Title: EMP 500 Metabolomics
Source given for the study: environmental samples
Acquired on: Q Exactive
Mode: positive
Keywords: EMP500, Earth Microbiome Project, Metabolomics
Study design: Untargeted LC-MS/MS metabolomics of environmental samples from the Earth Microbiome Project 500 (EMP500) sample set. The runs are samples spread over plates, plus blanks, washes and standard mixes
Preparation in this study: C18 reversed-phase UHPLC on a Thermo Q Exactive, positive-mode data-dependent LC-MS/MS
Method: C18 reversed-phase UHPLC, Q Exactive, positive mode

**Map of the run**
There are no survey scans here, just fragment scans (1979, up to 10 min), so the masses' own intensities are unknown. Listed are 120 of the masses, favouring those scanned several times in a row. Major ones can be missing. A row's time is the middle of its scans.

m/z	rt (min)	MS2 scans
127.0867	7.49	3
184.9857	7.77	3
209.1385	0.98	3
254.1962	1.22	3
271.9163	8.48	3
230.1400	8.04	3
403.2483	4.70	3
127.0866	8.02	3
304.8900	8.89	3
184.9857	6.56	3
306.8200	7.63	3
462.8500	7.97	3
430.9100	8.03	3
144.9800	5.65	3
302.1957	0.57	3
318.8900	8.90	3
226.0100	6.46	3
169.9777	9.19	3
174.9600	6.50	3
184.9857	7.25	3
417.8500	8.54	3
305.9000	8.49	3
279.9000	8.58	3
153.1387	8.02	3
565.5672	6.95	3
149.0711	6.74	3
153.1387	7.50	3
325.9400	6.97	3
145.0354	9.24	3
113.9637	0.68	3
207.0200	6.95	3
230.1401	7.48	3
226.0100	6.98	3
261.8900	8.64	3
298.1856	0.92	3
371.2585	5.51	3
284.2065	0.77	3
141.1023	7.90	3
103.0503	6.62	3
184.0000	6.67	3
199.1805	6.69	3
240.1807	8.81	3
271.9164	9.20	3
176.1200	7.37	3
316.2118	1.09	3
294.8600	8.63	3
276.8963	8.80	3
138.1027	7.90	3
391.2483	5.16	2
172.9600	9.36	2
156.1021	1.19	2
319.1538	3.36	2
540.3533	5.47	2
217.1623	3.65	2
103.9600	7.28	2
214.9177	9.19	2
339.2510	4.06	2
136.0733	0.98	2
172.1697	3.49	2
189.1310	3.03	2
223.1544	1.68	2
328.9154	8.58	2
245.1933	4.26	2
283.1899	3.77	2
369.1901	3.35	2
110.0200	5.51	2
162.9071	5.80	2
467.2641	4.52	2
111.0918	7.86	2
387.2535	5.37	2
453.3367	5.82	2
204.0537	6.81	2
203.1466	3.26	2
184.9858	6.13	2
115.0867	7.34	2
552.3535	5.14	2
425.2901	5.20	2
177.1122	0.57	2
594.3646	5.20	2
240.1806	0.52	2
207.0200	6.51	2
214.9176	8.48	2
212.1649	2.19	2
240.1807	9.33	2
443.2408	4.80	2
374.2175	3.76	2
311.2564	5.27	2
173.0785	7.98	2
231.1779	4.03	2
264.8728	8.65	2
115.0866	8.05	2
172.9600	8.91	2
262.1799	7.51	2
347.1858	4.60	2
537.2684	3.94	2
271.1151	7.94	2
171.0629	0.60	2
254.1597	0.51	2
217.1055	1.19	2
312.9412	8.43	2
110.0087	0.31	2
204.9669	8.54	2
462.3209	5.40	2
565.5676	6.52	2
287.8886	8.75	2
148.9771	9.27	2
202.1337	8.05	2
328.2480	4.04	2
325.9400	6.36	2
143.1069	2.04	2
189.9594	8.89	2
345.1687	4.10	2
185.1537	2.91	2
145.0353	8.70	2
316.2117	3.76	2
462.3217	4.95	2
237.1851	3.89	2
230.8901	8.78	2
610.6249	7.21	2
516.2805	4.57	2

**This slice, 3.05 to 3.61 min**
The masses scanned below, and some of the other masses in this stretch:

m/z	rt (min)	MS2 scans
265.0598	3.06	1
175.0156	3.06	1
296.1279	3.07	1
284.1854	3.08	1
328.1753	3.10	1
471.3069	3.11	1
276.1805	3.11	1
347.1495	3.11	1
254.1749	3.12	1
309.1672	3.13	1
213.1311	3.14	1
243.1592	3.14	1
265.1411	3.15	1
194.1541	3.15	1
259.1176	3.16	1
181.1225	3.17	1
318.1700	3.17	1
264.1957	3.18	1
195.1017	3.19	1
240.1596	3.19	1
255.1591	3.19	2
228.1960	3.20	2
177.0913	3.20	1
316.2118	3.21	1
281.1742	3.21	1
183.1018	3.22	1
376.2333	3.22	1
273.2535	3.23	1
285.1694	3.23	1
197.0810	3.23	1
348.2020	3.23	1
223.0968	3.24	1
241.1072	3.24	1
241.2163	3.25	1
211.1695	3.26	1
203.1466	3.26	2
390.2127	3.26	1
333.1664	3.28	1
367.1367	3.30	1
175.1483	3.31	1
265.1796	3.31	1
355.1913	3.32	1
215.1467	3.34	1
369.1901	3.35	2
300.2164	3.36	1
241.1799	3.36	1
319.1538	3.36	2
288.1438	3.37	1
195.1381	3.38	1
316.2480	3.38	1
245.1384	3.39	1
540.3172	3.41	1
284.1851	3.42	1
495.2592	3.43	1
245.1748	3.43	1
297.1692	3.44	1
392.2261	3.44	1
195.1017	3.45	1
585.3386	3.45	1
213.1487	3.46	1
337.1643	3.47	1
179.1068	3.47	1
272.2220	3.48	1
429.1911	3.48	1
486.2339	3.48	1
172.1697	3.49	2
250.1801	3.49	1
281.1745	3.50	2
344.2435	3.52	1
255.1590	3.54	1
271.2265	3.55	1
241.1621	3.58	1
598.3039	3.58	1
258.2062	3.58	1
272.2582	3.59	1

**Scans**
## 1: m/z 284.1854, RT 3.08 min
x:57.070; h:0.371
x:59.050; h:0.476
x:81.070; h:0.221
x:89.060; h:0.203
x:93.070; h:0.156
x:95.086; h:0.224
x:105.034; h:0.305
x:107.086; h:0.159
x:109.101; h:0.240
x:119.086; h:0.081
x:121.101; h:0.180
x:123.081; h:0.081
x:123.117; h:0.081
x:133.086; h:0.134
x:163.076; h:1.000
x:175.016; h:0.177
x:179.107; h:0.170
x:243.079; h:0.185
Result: Likely formula C15H22O4 ([M+NH4]+, ion C15H26NO4+).
Fragment ions:
  179.107 C11H15O2+
  123.117 C9H15+
  123.081 C8H11O+
  121.101 C9H13+
  119.086 C9H11+
  109.101 C8H13+
  107.086 C8H11+
  105.034 C7H5O+
  95.086 C7H11+
  93.070 C7H9+
  81.070 C6H9+
  59.050 C3H7O+
  57.070 C4H9+

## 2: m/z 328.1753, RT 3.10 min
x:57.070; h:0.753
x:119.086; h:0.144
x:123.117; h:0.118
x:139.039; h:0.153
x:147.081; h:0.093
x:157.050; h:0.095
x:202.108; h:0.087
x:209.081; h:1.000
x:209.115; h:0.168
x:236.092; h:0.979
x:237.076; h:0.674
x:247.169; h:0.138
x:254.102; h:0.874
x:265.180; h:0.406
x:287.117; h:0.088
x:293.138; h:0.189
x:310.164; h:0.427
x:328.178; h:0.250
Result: Best ion formula, uncertain: C16H26NO6+.
Fragment ions:
  328.178 C16H26NO6+ precursor
  310.164 C16H24NO5+ loss of H2O
  293.138 C16H21O5+ loss of H2O + NH3
  254.102 C12H16NO5+ loss of C4H10O
  209.081 C11H13O4+
  202.108 C9H16NO4+
  157.050 C7H9O4+
  147.081 C10H11O+
  139.039 C7H7O3+
  123.117 C9H15+
  119.086 C9H11+
  57.070 C4H9+

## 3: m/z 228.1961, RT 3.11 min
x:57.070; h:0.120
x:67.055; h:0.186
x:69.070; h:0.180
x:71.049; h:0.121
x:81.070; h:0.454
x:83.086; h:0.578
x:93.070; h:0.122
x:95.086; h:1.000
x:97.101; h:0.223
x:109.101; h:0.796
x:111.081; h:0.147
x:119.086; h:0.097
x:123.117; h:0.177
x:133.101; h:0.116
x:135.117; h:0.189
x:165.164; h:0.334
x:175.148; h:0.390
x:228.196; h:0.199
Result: Ion formula C13H26NO2+; adduct and structure open.
Fragment ions:
  228.196 C13H26NO2+ precursor
  175.148 C13H19+ loss of 2 H2O + NH3
  165.164 C12H21+ loss of CH5NO2
  135.117 C10H15+
  133.101 C10H13+
  123.117 C9H15+
  119.086 C9H11+
  111.081 C7H11O+
  109.101 C8H13+
  97.101 C7H13+
  95.086 C7H11+
  93.070 C7H9+
  83.086 C6H11+
  81.070 C6H9+
  71.049 C4H7O+
  69.070 C5H9+
  67.055 C5H7+
  57.070 C4H9+

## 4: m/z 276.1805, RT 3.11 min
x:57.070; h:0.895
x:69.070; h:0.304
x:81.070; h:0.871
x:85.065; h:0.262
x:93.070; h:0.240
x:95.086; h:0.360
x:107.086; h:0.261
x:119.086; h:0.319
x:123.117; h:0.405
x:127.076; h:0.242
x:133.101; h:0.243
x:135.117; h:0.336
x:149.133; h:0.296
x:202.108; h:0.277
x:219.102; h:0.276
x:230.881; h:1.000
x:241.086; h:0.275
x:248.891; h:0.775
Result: Low-mass fragments fit 149.133 C11H17+, 123.117 C9H15+, 95.086 C7H11+, 81.070 C6H9+, 69.070 C5H9+, 57.070 C4H9+.

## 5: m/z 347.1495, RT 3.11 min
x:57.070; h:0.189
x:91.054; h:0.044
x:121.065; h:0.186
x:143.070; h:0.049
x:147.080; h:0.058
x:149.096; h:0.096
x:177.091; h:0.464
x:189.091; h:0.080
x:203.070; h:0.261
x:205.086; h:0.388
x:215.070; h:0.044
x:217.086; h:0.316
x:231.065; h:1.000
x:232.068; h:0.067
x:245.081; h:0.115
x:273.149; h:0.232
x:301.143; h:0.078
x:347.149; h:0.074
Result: Likely formula C19H22O6 ([M+H]+, ion C19H23O6+).
Fragment ions:
  347.149 C19H23O6+ precursor
  301.143 C18H21O4+ loss of CH2O2
  273.149 C17H21O3+ loss of C2H2O3
  245.081 C14H13O4+
  231.065 C13H11O4+
  217.086 C13H13O3+
  215.070 C13H11O3+
  205.086 C12H13O3+
  203.070 C12H11O3+
  189.091 C12H13O2+
  177.091 C11H13O2+
  149.096 C10H13O+
  147.080 C10H11O+
  143.070 C7H11O3+
  121.065 C8H9O+
  91.054 C7H7+
  57.070 C4H9+

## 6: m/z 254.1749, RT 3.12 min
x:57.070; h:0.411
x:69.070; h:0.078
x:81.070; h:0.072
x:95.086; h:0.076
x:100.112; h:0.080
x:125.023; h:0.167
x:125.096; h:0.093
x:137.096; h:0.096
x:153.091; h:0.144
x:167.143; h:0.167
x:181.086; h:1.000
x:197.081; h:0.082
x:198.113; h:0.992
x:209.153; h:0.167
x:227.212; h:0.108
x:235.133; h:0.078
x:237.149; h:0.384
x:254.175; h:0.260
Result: Ion formula C14H24NO3+; adduct and structure open.
Fragment ions:
  254.175 C14H24NO3+ precursor
  237.149 C14H21O3+ loss of NH3
  209.153 C13H21O2+ loss of CH3NO
  198.113 C10H16NO3+ loss of C4H8
  181.086 C10H13O3+ loss of C4H11N
  167.143 C11H19O+ loss of C3H5NO2
  153.091 C9H13O2+
  137.096 C9H13O+
  125.096 C8H13O+
  125.023 C6H5O3+
  100.112 C6H14N+
  95.086 C7H11+
  81.070 C6H9+
  69.070 C5H9+
  57.070 C4H9+

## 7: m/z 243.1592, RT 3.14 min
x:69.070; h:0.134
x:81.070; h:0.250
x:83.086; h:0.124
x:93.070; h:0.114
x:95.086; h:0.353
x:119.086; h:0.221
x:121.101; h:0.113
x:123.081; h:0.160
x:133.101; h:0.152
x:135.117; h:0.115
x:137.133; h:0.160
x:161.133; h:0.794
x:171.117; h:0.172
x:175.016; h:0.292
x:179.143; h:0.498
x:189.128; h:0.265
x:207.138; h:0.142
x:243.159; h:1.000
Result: A weak lead: FA 13:2;O2, C13H22O4, [M+H]+.
Fragment ions:
  243.159 C13H23O4+ precursor
  207.138 C13H19O2+ loss of 2 H2O
  189.128 C13H17O+ loss of 3 H2O
  179.143 C12H19O+ loss of CH2O2 + H2O
  171.117 C13H15+
  161.133 C12H17+
  137.133 C10H17+
  135.117 C10H15+
  133.101 C10H13+
  123.081 C8H11O+
  121.101 C9H13+
  119.086 C9H11+
  95.086 C7H11+
  93.070 C7H9+
  83.086 C6H11+
  81.070 C6H9+
  69.070 C5H9+

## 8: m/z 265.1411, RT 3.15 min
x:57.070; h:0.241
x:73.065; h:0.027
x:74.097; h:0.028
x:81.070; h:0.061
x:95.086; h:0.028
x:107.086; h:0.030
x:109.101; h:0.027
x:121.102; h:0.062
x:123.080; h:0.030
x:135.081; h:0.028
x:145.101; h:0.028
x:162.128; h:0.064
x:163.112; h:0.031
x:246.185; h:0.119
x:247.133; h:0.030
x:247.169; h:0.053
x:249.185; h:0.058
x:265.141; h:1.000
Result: Comes out with scan 7, and the two masses fit one molecule, C13H22O4, as [M+H]+ there and [M+Na]+ here. So this ion is probably C13H22NaO4+.
Fragment ions:
  265.141 C13H22NaO4+ precursor
  163.112 C11H15O+
  145.101 C11H13+
  135.081 C9H11O+
  123.080 C8H11O+
  121.102 C9H13+
  109.101 C8H13+
  107.086 C8H11+
  95.086 C7H11+
  81.070 C6H9+
  73.065 C4H9O+
  57.070 C4H9+

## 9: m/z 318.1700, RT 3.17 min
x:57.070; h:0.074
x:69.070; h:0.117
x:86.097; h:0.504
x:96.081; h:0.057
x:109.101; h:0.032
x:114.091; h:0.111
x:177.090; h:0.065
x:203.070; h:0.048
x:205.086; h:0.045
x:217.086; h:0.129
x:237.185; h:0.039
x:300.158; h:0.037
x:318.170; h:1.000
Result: Ion formula C18H24NO4+; adduct and structure open.
Fragment ions:
  318.170 C18H24NO4+ precursor
  300.158 C18H22NO3+ loss of H2O
  217.086 C13H13O3+
  205.086 C12H13O3+
  203.070 C12H11O3+
  177.090 C11H13O2+
  114.091 C6H12NO+
  109.101 C8H13+
  96.081 C6H10N+
  86.097 C5H12N+
  69.070 C5H9+
  57.070 C4H9+

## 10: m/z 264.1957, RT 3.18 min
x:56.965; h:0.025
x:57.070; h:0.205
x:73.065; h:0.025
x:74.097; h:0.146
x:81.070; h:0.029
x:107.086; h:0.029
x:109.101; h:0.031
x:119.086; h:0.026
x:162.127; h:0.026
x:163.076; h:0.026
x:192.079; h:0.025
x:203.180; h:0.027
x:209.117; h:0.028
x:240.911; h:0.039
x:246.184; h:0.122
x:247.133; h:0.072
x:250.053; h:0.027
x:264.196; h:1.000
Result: Likely formula C16H25NO2 ([M+H]+, ion C16H26NO2+).
Fragment ions:
  264.196 C16H26NO2+ precursor
  246.184 C16H24NO+ loss of H2O
  203.180 C15H23+ loss of CH3NO2
  163.076 C10H11O2+
  119.086 C9H11+
  109.101 C8H13+
  107.086 C8H11+
  81.070 C6H9+
  74.097 C4H12N+
  73.065 C4H9O+
  57.070 C4H9+

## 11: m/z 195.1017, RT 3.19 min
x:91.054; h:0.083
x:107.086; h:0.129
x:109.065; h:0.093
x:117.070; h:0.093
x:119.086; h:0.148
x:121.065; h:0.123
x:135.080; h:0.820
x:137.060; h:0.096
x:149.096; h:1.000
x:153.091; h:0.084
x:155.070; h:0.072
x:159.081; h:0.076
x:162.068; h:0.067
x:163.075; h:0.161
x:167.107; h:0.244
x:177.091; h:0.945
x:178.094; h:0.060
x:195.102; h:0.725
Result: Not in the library, but it fragments like 6-hydroxy-8-methoxy-3-methyl-3,4-dihydroisocoumarin (COc1cc(O)cc2c1C(=O)OC(C)C2) offset by -13.9793 = +H2 -O. Formula C11H14O3, [M+H]+. The formula is firmer than the structure.
Fragment ions:
  195.102 C11H15O3+ precursor
  177.091 C11H13O2+ loss of H2O
  167.107 C10H15O2+ loss of CO
  163.075 C10H11O2+ loss of CH4O
  159.081 C11H11O+ loss of 2 H2O
  149.096 C10H13O+ loss of CH2O2
  137.060 C8H9O2+ loss of C3H6O
  135.080 C9H11O+ loss of C2H4O2
  121.065 C8H9O+ loss of C3H6O2
  119.086 C9H11+ loss of C2H4O3
  117.070 C9H9+ loss of C2H6O3
  109.065 C7H9O+ loss of C4H6O2
  107.086 C8H11+ loss of C3H4O3
  91.054 C7H7+

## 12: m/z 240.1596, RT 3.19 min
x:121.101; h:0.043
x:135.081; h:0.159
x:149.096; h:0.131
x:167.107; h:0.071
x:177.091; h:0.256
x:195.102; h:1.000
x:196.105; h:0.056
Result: Likely formula C13H18O3 ([M+NH4]+, ion C13H22NO3+).
Fragment ions:
  195.102 C11H15O3+ loss of C2H7N
  177.091 C11H13O2+
  167.107 C10H15O2+ loss of C3H7NO
  149.096 C10H13O+ loss of C3H9NO2
  135.081 C9H11O+
  121.101 C9H13+

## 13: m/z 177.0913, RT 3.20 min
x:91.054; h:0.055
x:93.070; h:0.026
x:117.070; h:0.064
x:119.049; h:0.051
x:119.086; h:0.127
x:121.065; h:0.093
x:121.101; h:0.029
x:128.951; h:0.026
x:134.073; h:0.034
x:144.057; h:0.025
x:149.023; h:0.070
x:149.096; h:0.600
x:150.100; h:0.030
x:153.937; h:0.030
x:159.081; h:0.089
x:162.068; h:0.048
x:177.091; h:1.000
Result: Comes out with scan 11, and the two masses fit one molecule, C11H14O3, as [M+H]+ there and [M+H-H2O]+ here. The ion is then C11H13O2+.
Fragment ions:
  177.091 C11H13O2+ precursor
  159.081 C11H11O+ loss of H2O
  149.096 C10H13O+ loss of CO
  121.101 C9H13+ loss of C2O2
  121.065 C8H9O+ loss of C3H4O
  119.086 C9H11+ loss of C2H2O2
  119.049 C8H7O+ loss of C3H6O
  117.070 C9H9+ loss of C2H4O2
  93.070 C7H9+ loss of C4H4O2
  91.054 C7H7+ loss of C4H6O2

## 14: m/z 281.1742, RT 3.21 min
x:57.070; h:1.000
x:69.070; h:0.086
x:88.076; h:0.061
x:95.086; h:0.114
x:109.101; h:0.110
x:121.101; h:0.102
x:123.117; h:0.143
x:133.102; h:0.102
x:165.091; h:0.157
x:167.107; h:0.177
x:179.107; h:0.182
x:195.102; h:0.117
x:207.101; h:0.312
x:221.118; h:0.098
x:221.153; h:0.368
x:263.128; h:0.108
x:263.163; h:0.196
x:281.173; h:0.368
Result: Best ion formula, uncertain: C16H25O4+.
Fragment ions:
  281.173 C16H25O4+ precursor
  263.163 C16H23O3+ loss of H2O
  221.153 C14H21O2+ loss of C2H4O2
  221.118 C13H17O3+ loss of C3H8O
  207.101 C12H15O3+ loss of C4H10O
  195.102 C11H15O3+ loss of C5H10O
  179.107 C11H15O2+
  167.107 C10H15O2+
  165.091 C10H13O2+
  133.102 C10H13+
  123.117 C9H15+
  121.101 C9H13+
  109.101 C8H13+
  95.086 C7H11+
  69.070 C5H9+
  57.070 C4H9+

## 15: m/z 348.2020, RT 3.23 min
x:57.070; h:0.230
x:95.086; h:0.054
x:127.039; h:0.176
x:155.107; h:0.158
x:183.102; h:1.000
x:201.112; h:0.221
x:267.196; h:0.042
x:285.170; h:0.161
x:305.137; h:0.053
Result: Candidate ion formulas, none certain: C16H30NO7+, score 0.54. The first would be C16H26O7 as [M+NH4]+. Under C16H30NO7+: assigned product ions: 285.170 C15H25O5+, 201.112 C10H17O4+, 183.102 C10H15O3+, 155.107 C9H15O2+, 127.039 C6H7O3+, 95.086 C7H11+, 57.070 C4H9+.

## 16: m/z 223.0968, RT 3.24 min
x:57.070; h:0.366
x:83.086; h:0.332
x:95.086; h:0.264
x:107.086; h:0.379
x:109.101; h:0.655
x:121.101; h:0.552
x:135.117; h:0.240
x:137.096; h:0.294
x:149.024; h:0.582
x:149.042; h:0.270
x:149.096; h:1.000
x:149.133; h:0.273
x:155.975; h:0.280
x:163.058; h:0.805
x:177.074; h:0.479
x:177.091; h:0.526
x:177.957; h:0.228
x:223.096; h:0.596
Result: Ion formula C12H15O4+; adduct and structure open.
Fragment ions:
  223.096 C12H15O4+ precursor
  177.091 C11H13O2+ loss of CH2O2
  149.096 C10H13O+ loss of C2H2O3
  149.024 C8H5O3+ loss of C4H10O
  137.096 C9H13O+ loss of C3H2O3
  135.117 C10H15+ loss of C2O4
  121.101 C9H13+
  109.101 C8H13+
  107.086 C8H11+
  95.086 C7H11+
  83.086 C6H11+
  57.070 C4H9+

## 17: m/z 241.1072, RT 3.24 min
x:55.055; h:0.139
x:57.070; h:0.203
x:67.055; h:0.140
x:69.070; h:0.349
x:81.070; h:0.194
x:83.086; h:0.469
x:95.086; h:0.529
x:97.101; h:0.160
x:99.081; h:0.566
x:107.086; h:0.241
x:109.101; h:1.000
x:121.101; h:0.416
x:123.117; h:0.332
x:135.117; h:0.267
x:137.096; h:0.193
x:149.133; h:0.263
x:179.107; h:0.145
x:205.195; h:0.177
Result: Likely formula C12H16O5 ([M+H]+, ion C12H17O5+).
Fragment ions:
  179.107 C11H15O2+ loss of CH2O3
  137.096 C9H13O+
  135.117 C10H15+
  123.117 C9H15+
  121.101 C9H13+
  109.101 C8H13+
  107.086 C8H11+
  99.081 C6H11O+
  97.101 C7H13+
  95.086 C7H11+
  83.086 C6H11+
  81.070 C6H9+
  69.070 C5H9+
  67.055 C5H7+
  57.070 C4H9+
  55.055 C4H7+

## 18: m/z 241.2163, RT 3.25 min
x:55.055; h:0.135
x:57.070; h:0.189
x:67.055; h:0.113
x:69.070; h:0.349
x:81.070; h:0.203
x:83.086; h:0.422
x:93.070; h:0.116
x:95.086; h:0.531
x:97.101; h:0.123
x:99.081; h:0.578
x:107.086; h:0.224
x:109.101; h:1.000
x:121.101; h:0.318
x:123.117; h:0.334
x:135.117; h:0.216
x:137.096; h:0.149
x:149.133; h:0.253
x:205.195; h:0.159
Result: Ion formula C15H29O2+; adduct and structure open.
Fragment ions:
  205.195 C15H25+ loss of 2 H2O
  123.117 C9H15+
  121.101 C9H13+
  109.101 C8H13+
  107.086 C8H11+
  99.081 C6H11O+
  97.101 C7H13+
  95.086 C7H11+
  93.070 C7H9+
  83.086 C6H11+
  81.070 C6H9+
  69.070 C5H9+
  67.055 C5H7+
  57.070 C4H9+
  55.055 C4H7+

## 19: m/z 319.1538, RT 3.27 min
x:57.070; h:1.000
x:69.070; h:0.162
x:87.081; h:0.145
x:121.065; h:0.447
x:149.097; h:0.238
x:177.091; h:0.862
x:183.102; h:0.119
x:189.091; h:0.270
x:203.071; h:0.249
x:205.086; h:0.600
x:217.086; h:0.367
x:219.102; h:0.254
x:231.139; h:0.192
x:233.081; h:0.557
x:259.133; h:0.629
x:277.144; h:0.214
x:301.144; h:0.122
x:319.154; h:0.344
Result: Likely formula C18H22O5 ([M+H]+, ion C18H23O5+).
Fragment ions:
  319.154 C18H23O5+ precursor
  301.144 C18H21O4+ loss of H2O
  277.144 C16H21O4+ loss of C2H2O
  259.133 C16H19O3+ loss of C2H4O2
  233.081 C13H13O4+ loss of C5H10O
  231.139 C15H19O2+ loss of C3H4O3
  219.102 C13H15O3+
  217.086 C13H13O3+
  205.086 C12H13O3+
  203.071 C12H11O3+
  189.091 C12H13O2+
  183.102 C10H15O3+
  177.091 C11H13O2+
  149.097 C10H13O+
  121.065 C8H9O+
  87.081 C5H11O+
  69.070 C5H9+
  57.070 C4H9+

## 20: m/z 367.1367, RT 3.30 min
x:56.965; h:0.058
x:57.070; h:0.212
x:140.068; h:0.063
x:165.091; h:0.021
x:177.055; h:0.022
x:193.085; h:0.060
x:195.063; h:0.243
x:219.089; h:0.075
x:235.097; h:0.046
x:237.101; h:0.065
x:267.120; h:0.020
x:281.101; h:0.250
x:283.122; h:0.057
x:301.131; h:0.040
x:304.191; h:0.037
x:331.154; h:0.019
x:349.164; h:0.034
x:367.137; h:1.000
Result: Best ion formula, uncertain: C16H24NaO8+.
Fragment ions:
  367.137 C16H24NaO8+ precursor
  267.120 C12H20NaO5+
  235.097 C13H15O4+
  195.063 C8H12NaO4+
  193.085 C11H13O3+
  177.055 C10H9O3+
  165.091 C10H13O2+
  57.070 C4H9+

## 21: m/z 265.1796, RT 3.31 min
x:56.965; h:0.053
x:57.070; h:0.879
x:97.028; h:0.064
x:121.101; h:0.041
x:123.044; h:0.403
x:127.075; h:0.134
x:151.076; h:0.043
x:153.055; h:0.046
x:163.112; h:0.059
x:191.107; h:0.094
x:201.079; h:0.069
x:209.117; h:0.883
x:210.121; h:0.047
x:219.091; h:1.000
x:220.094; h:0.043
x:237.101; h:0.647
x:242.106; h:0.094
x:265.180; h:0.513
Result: Likely formula C16H24O3 ([M+H]+, ion C16H25O3+).
Fragment ions:
  265.180 C16H25O3+ precursor
  209.117 C12H17O3+ loss of C4H8
  191.107 C12H15O2+ loss of C4H10O
  163.112 C11H15O+
  153.055 C8H9O3+
  151.076 C9H11O2+
  127.075 C7H11O2+
  123.044 C7H7O2+
  121.101 C9H13+
  97.028 C5H5O2+
  57.070 C4H9+

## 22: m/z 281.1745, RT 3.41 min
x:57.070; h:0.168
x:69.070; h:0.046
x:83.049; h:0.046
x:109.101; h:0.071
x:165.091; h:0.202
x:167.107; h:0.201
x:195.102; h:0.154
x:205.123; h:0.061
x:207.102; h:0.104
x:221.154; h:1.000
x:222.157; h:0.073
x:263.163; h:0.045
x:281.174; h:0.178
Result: Ion formula C16H25O4+; adduct and structure open.
Fragment ions:
  281.174 C16H25O4+ precursor
  263.163 C16H23O3+ loss of H2O
  221.154 C14H21O2+ loss of C2H4O2
  207.102 C12H15O3+ loss of C4H10O
  205.123 C13H17O2+ loss of C3H8O2
  195.102 C11H15O3+ loss of C5H10O
  167.107 C10H15O2+
  165.091 C10H13O2+
  109.101 C8H13+
  83.049 C5H7O+
  69.070 C5H9+
  57.070 C4H9+

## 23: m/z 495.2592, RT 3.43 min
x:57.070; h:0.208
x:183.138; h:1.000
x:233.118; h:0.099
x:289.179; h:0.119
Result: Candidate ion formulas, none certain: C26H39O9+, score 0.64. Under C26H39O9+: peaks explained: 289.179 C18H25O3+, 233.118 C14H17O3+, 183.138 C11H19O2+, 57.070 C4H9+.

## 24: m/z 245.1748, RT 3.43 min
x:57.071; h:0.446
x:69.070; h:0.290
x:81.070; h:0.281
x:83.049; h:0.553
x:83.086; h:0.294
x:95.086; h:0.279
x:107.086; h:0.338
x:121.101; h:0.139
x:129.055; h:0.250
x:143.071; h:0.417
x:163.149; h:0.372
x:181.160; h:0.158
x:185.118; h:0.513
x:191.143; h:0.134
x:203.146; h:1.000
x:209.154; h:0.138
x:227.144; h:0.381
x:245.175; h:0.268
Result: Likely formula C13H24O4 ([M+H]+, ion C13H25O4+).
Fragment ions:
  245.175 C13H25O4+ precursor
  209.154 C13H21O2+ loss of 2 H2O
  191.143 C13H19O+ loss of 3 H2O
  185.118 C10H17O3+ loss of C3H8O
  181.160 C12H21O+ loss of CH2O2 + H2O
  163.149 C12H19+
  143.071 C7H11O3+
  129.055 C6H9O3+
  121.101 C9H13+
  107.086 C8H11+
  95.086 C7H11+
  83.086 C6H11+
  83.049 C5H7O+
  81.070 C6H9+
  69.070 C5H9+
  57.071 C4H9+

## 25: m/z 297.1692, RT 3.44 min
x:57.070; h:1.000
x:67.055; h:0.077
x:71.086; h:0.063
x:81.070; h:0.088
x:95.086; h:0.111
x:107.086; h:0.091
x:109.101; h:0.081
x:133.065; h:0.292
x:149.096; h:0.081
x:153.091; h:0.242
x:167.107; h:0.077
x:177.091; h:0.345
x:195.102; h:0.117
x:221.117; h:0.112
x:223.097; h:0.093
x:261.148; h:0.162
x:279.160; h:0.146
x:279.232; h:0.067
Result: Ion formula C16H25O5+; adduct and structure open.
Fragment ions:
  279.160 C16H23O4+ loss of H2O
  261.148 C16H21O3+ loss of 2 H2O
  223.097 C12H15O4+ loss of C4H10O
  221.117 C13H17O3+ loss of C3H8O2
  195.102 C11H15O3+
  177.091 C11H13O2+
  167.107 C10H15O2+
  153.091 C9H13O2+
  149.096 C10H13O+
  133.065 C9H9O+
  109.101 C8H13+
  107.086 C8H11+
  95.086 C7H11+
  81.070 C6H9+
  71.086 C5H11+
  67.055 C5H7+
  57.070 C4H9+

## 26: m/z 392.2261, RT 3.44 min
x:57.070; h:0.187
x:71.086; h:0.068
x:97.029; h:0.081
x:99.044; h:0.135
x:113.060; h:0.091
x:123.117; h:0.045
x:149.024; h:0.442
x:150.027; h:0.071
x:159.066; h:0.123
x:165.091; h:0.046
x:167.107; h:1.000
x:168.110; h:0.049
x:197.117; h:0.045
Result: Best ion formula, uncertain: C22H34NO3S+. This spectrum alone may not be enough to confirm it.
Fragment ions:
  197.117 C11H17O3+
  167.107 C10H15O2+
  165.091 C10H13O2+
  149.024 C8H5O3+
  123.117 C9H15+
  113.060 C6H9O2+
  99.044 C5H7O2+
  97.029 C5H5O2+
  71.086 C5H11+
  57.070 C4H9+

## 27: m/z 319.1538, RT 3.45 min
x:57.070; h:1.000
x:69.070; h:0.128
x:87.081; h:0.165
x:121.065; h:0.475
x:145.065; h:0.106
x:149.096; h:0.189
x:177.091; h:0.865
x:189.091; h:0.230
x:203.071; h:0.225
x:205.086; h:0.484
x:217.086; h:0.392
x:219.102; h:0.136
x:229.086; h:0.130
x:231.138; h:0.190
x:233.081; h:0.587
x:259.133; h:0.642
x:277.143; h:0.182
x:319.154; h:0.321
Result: Ion formula C18H23O5+; adduct and structure open.
Fragment ions:
  319.154 C18H23O5+ precursor
  277.143 C16H21O4+ loss of C2H2O
  259.133 C16H19O3+ loss of C2H4O2
  233.081 C13H13O4+ loss of C5H10O
  231.138 C15H19O2+ loss of C3H4O3
  229.086 C14H13O3+ loss of C4H10O2
  219.102 C13H15O3+
  217.086 C13H13O3+
  205.086 C12H13O3+
  203.071 C12H11O3+
  189.091 C12H13O2+
  177.091 C11H13O2+
  149.096 C10H13O+
  145.065 C10H9O+
  121.065 C8H9O+
  87.081 C5H11O+
  69.070 C5H9+
  57.070 C4H9+

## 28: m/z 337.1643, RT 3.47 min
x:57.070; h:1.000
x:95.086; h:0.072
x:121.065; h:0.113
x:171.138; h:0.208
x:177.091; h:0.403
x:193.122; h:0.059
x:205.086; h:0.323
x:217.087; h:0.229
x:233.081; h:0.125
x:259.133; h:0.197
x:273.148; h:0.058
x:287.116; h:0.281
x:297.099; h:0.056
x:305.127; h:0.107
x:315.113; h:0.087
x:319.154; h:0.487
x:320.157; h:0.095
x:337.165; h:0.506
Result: Likely formula C18H24O6 ([M+H]+, ion C18H25O6+).
Fragment ions:
  337.165 C18H25O6+ precursor
  319.154 C18H23O5+ loss of H2O
  273.148 C17H21O3+ loss of CH2O2 + H2O
  259.133 C16H19O3+ loss of C2H6O3
  233.081 C13H13O4+
  217.087 C13H13O3+
  205.086 C12H13O3+
  193.122 C12H17O2+
  177.091 C11H13O2+
  171.138 C10H19O2+
  121.065 C8H9O+
  95.086 C7H11+
  57.070 C4H9+

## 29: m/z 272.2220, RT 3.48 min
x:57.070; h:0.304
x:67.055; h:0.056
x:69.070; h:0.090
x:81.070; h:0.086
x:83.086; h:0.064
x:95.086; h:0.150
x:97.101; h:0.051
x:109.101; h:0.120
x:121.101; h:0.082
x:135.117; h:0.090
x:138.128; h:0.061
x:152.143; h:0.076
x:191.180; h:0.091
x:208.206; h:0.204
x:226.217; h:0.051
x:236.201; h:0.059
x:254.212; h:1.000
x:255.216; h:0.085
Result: Likely formula C15H29NO3 ([M+H]+, ion C15H30NO3+).
Structure candidates for C15H29NO3 [M+H]+, most likely first:
  0.16 15-amino-15-oxopentadecanoic acid, NC(=O)CCCCCCCCCCCCCC(=O)O (in silico)
  0.84 none of these
Fragment ions:
  254.212 C15H28NO2+ loss of H2O
  236.201 C15H26NO+ loss of 2 H2O
  226.217 C14H28NO+ loss of CH2O2
  208.206 C14H26N+ loss of CH2O2 + H2O
  191.180 C14H23+
  152.143 C10H18N+
  138.128 C9H16N+
  135.117 C10H15+
  121.101 C9H13+
  109.101 C8H13+
  97.101 C7H13+
  95.086 C7H11+
  83.086 C6H11+
  81.070 C6H9+
  69.070 C5H9+
  67.055 C5H7+
  57.070 C4H9+

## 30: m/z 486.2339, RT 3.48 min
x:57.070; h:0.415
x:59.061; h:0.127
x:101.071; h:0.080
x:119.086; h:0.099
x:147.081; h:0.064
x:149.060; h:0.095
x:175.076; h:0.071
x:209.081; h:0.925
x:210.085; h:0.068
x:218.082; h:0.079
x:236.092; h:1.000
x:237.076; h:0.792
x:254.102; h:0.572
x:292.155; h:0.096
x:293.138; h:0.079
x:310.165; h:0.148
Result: Candidate ion formulas, none certain: C24H32N5O6+, score 0.10. Low-mass fragments fit 119.086 C9H11+, 101.071 C4H9N2O+, 59.061 C2H7N2+, 57.070 C4H9+.

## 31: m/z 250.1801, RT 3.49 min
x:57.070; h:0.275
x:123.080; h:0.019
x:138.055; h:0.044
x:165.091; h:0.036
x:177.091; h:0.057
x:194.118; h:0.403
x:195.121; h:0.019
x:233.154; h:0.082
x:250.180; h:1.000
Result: Ion formula C15H24NO2+; adduct and structure open. Class: Benzene and substituted derivatives.
Fragment ions:
  250.180 C15H24NO2+ precursor
  233.154 C15H21O2+ loss of NH3
  194.118 C11H16NO2+ loss of C4H8
  177.091 C11H13O2+ loss of C4H11N
  165.091 C10H13O2+ loss of C5H11N
  138.055 C7H8NO2+
  123.080 C8H11O+
  57.070 C4H9+

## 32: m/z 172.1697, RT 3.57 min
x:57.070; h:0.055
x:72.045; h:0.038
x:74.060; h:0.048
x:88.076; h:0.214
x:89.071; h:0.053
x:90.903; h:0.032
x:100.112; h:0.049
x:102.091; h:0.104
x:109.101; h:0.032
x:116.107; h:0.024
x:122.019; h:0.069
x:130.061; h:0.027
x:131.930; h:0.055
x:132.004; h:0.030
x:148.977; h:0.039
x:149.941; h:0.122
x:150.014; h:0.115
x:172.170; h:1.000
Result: Likely formula C10H21NO ([M+H]+, ion C10H22NO+).
Structure candidates for C10H21NO [M+H]+, most likely first:
  0.48 Decanamide, CCCCCCCCCC(N)=O
  0.52 none of these
Fragment ions:
  172.170 C10H22NO+ precursor
  116.107 C6H14NO+ loss of C4H8
  109.101 C8H13+
  102.091 C5H12NO+ loss of C5H10
  100.112 C6H14N+ loss of C4H8O
  88.076 C4H10NO+ loss of C6H12
  74.060 C3H8NO+ loss of C7H14
  72.045 C3H6NO+
  57.070 C4H9+

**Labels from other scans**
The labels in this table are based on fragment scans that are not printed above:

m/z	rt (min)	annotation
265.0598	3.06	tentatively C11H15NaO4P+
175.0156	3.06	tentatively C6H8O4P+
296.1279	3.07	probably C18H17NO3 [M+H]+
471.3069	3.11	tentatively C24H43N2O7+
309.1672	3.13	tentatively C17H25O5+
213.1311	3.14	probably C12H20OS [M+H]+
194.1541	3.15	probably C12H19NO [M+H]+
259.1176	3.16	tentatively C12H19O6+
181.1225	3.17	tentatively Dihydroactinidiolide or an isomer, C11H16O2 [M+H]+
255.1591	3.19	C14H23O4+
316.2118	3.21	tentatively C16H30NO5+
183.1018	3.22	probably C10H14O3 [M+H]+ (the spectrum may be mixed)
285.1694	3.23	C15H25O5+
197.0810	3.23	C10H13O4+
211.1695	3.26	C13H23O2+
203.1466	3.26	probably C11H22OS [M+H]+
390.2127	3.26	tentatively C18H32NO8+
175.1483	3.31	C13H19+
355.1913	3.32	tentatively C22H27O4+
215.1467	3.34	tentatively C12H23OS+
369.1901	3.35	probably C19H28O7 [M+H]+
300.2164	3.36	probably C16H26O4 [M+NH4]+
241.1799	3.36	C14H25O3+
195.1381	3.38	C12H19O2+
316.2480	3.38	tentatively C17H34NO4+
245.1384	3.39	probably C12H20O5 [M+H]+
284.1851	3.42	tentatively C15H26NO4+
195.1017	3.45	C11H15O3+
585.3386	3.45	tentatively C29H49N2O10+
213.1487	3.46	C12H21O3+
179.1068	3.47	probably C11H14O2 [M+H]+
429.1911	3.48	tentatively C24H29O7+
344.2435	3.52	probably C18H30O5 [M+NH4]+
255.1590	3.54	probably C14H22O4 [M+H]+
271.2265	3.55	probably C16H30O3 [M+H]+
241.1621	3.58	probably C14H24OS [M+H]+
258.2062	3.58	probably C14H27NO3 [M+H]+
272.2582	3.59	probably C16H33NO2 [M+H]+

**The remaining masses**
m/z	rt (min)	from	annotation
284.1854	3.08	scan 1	probably C15H22O4 [M+NH4]+
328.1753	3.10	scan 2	tentatively C16H26NO6+
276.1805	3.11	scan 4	not assigned
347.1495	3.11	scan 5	probably C19H22O6 [M+H]+
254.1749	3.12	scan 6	C14H24NO3+
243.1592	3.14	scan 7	tentatively FA 13:2;O2, C13H22O4 [M+H]+
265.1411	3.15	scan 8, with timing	probably [M+Na]+ of the molecule that gives 243.1592 (tentatively FA 13:2;O2)
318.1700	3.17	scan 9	C18H24NO4+
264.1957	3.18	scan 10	probably C16H25NO2 [M+H]+
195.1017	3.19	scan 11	probably C11H14O3 [M+H]+
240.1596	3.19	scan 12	probably C13H18O3 [M+NH4]+
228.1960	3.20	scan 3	C13H26NO2+
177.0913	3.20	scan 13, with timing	probably [M+H-H2O]+ of the molecule that gives 195.1017 (C11H14O3)
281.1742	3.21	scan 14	tentatively C16H25O4+
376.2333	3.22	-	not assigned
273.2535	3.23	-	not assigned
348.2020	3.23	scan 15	not assigned
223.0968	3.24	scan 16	C12H15O4+
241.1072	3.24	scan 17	probably C12H16O5 [M+H]+
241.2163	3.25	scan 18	C15H29O2+
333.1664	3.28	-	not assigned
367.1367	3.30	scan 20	tentatively C16H24NaO8+
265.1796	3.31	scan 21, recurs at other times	probably C16H24O3 [M+H]+ (perhaps background, or a peak's tail)
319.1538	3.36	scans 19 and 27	probably C18H22O5 [M+H]+
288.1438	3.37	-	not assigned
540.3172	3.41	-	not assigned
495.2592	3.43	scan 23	not assigned
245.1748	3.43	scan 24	probably C13H24O4 [M+H]+
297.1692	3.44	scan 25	C16H25O5+
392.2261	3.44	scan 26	tentatively C22H34NO3S+
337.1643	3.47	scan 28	probably C18H24O6 [M+H]+
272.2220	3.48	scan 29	probably C15H29NO3 [M+H]+
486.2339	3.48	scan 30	not assigned
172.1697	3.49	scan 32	probably C10H21NO [M+H]+
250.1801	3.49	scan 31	C15H24NO2+
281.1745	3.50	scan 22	C16H25O4+
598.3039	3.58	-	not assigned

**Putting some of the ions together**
- At 3.14 min, 2 masses probably come from one molecule, tentatively FA 13:2;O2 (C13H22O4): 243.1592 [M+H]+ and 265.1411 [M+Na]+.
- At 3.19 min, 2 masses probably come from one molecule, C11H14O3: 195.1017 [M+H]+ and 177.0913 [M+H-H2O]+.